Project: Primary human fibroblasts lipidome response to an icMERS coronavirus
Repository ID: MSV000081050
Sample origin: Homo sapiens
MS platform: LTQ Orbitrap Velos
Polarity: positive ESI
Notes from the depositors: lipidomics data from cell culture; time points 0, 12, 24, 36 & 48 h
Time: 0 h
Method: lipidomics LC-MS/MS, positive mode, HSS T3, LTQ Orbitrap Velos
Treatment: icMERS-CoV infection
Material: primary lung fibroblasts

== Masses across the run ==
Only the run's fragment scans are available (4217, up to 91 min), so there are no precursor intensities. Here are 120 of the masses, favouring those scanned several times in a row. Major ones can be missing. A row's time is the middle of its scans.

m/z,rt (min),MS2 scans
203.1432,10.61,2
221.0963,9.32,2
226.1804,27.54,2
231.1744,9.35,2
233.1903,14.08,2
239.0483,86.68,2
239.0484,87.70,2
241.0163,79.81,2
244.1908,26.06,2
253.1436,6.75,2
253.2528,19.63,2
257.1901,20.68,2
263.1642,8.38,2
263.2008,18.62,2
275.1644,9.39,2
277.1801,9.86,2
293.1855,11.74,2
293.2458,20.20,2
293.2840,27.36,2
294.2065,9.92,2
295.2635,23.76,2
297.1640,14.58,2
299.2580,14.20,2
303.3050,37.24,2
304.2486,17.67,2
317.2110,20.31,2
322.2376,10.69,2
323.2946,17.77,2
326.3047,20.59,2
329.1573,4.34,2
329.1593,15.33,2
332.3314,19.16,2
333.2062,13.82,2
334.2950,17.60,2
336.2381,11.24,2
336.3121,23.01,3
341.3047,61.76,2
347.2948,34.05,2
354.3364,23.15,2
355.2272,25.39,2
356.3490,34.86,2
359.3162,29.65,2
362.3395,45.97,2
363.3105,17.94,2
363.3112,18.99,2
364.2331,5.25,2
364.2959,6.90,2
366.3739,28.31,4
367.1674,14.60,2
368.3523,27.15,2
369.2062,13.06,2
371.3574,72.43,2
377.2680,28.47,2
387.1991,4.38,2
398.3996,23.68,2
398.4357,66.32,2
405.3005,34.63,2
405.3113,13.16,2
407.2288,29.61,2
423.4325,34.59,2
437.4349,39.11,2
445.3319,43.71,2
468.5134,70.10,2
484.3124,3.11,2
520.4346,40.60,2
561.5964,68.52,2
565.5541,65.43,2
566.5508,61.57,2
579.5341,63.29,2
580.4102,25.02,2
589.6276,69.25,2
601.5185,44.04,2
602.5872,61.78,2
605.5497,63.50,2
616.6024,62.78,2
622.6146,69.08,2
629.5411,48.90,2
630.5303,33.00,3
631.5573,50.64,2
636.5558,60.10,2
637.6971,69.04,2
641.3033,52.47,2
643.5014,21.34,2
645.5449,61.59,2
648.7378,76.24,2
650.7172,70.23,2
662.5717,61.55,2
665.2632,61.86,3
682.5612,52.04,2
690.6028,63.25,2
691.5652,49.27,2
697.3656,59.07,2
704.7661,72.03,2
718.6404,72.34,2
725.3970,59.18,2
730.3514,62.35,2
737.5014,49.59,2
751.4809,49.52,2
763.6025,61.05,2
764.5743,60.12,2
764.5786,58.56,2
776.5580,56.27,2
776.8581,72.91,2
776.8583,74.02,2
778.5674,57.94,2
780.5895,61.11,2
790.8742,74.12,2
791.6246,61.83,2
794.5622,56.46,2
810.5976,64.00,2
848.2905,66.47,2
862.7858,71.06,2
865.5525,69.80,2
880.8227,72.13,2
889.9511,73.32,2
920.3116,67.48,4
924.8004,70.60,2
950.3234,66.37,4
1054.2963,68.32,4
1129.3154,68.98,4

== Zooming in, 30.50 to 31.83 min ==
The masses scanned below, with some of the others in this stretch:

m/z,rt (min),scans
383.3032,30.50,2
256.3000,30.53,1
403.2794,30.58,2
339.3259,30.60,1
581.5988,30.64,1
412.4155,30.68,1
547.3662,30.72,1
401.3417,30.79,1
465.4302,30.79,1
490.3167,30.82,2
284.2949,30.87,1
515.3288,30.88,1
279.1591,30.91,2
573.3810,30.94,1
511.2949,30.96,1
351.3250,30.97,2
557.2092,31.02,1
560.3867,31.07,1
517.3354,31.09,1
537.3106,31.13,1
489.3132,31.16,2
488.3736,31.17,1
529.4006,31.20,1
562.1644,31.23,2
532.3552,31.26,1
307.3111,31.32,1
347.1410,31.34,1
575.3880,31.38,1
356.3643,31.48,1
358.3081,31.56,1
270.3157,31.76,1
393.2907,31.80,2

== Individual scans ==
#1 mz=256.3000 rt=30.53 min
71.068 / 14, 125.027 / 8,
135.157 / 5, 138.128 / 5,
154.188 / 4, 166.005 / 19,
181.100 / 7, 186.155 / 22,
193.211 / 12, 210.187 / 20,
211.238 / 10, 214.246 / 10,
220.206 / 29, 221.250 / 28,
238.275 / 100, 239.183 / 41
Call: Tentative composition C17H38N+. This scan alone may not settle the call. Some main peaks are unassigned, so the spectrum may be mixed.

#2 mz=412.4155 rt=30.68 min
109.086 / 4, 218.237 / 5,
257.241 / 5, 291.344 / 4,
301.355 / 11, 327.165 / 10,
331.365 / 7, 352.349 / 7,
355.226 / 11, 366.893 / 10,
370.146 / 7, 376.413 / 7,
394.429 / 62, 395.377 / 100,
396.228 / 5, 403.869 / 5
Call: Tentative composition C26H54NO2+. Some main peaks are unassigned, so the spectrum may be mixed.

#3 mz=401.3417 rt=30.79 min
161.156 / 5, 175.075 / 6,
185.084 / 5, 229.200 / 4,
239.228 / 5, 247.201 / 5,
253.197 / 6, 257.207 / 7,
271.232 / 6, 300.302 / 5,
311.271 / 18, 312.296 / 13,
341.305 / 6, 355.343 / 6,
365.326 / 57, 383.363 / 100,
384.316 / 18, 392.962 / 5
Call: Composition C27H45O2+; not identified further. This scan alone may not settle the call. Some main peaks are unassigned, so the spectrum may be mixed.

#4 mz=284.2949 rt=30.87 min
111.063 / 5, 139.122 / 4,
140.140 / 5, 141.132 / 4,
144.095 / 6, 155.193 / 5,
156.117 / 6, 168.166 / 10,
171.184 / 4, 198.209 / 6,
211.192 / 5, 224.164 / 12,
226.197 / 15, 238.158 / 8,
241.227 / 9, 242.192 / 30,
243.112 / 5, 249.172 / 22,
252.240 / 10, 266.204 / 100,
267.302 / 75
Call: Tentative composition C18H38NO+. Some main peaks are unassigned, so the spectrum may be mixed.

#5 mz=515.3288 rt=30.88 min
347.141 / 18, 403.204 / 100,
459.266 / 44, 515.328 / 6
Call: Likely formula C31H47O4P ([M+H]+, ion C31H48O4P+). (p = 0.85).
Assigned peaks: 347.141: C19H24O4P+; 403.204: C23H32O4P+; 459.266: C27H40O4P+ (loss of C4H8); 515.328: C31H48O4P+ precursor

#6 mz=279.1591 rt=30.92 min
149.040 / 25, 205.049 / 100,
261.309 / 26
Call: Composition C16H23O4+; not identified further. This scan alone may not settle the call. Some main peaks are unassigned, so the spectrum may be mixed.

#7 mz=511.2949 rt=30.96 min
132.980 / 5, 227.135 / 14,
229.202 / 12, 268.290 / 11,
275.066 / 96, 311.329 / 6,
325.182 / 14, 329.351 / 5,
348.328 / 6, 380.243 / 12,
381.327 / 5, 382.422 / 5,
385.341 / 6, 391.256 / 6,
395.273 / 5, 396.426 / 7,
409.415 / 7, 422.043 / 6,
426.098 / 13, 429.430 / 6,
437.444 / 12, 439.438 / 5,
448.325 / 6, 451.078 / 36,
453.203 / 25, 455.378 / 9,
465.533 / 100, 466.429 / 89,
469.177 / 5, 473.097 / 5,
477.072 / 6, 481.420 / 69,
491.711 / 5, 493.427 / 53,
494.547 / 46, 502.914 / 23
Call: Tentative composition C29H45NaO4P+. Another ion of the same compound would help confirm this. Some main peaks are unassigned, so the spectrum may be mixed.

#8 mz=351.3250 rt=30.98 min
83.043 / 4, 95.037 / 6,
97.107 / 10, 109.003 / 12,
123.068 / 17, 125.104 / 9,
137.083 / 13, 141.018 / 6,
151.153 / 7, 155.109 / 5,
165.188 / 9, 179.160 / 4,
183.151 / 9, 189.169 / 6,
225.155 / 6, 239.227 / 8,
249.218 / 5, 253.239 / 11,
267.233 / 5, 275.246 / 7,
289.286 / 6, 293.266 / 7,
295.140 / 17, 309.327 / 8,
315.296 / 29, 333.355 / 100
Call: Composition C23H43O2+; not identified further. This scan alone may not settle the call. Some main peaks are unassigned, so the spectrum may be mixed.

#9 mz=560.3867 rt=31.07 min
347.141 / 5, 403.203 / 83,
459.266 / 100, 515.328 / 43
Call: Tentative formulas, best first: C33H55NO4P+ 0.56. Top candidate: [M+H]+ of C33H54NO4P. Assuming C33H55NO4P+: fragments: 515.328 C31H48O4P+, 459.266 C27H40O4P+, 403.203 C23H32O4P+, 347.141 C19H24O4P+. Precursor loses C2H7N to 515.328.

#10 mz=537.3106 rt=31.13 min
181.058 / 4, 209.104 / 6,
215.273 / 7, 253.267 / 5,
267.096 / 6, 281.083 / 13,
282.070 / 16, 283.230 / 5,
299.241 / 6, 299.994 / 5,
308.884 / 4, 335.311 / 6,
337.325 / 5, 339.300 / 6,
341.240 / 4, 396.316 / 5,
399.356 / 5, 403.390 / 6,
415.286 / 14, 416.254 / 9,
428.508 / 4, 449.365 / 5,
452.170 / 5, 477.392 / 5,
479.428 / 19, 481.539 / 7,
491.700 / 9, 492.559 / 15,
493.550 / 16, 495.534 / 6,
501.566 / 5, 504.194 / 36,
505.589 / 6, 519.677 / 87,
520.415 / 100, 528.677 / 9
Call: Tentative composition C31H47NaO4P+. Another ion of the same compound would help confirm this. Some main peaks are unassigned, so the spectrum may be mixed.

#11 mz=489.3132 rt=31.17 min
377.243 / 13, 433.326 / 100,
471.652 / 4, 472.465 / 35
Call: Composition C29H46O4P+; not identified further. This scan alone may not settle the call.

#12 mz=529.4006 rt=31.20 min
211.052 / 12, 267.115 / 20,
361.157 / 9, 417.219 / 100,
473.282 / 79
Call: Composition C32H53N2O4+; not identified further. Another ion of the same compound would help confirm this. Some main peaks are unassigned, so the spectrum may be mixed.

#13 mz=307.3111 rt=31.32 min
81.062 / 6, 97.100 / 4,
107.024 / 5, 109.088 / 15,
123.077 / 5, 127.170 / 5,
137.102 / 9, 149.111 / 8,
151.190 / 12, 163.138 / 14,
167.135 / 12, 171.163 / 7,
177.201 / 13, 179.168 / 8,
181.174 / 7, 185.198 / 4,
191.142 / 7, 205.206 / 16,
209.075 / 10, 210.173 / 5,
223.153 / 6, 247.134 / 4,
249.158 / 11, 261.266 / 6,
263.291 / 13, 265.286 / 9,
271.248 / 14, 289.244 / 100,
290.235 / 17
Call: Tentative composition C20H39N2+. This scan alone may not settle the call. Some main peaks are unassigned, so the spectrum may be mixed.

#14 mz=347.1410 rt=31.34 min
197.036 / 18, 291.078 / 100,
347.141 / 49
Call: Tentative formulas, best first: C19H24O4P+ 0.65; C20H24ClO3+ 0.28. Top candidate: [M+H]+ of C19H23O4P. Assuming C19H24O4P+: fragments: 291.078 C15H16O4P+, 197.036 C9H10O3P+. Precursor loses C4H8 to 291.078.

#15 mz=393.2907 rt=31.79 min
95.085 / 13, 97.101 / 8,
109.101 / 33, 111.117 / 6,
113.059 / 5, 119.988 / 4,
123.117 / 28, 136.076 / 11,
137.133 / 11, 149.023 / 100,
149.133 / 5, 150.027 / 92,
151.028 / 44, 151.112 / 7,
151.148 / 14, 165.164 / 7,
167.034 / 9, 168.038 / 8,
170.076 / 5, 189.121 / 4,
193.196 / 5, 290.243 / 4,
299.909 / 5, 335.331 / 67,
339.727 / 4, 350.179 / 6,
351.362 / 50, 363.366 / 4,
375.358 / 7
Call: Fragments with one fitting formula: 165.164 C12H21+, 151.148 C11H19+, 151.112 C10H15O+, 137.133 C10H17+, 136.076 C8H10NO+, 123.117 C9H15+, 111.117 C8H15+, 109.101 C8H13+, 97.101 C7H13+, 95.085 C7H11+.

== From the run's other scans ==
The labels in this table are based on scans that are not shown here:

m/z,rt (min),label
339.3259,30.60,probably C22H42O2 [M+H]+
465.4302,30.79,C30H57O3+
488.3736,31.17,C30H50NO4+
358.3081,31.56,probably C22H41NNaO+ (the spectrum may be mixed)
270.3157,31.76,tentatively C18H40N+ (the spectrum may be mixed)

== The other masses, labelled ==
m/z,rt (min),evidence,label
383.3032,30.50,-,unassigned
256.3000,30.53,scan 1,tentatively C17H38N+ (the spectrum may be mixed)
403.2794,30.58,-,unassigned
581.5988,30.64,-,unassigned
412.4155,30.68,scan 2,tentatively C26H54NO2+ (the spectrum may be mixed)
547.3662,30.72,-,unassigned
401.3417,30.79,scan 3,probably C27H45O2+ (the spectrum may be mixed)
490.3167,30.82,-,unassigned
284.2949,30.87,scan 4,tentatively C18H38NO+ (the spectrum may be mixed)
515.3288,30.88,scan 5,probably C31H47O4P [M+H]+
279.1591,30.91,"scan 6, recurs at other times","probably C16H23O4+ (the spectrum may be mixed) (perhaps background, or a peak's tail)"
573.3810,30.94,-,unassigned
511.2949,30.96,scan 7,tentatively C29H45NaO4P+ (the spectrum may be mixed)
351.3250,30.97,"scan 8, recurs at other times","probably C23H43O2+ (the spectrum may be mixed) (perhaps background, or a peak's tail)"
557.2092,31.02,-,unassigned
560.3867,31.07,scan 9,unassigned
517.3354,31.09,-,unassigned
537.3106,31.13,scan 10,tentatively C31H47NaO4P+ (the spectrum may be mixed)
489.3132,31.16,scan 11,probably C29H46O4P+
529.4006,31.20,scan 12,probably C32H53N2O4+ (the spectrum may be mixed)
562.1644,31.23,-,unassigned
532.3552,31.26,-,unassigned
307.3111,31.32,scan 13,tentatively C20H39N2+ (the spectrum may be mixed)
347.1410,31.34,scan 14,unassigned
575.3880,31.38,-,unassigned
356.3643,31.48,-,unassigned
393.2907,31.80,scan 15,unassigned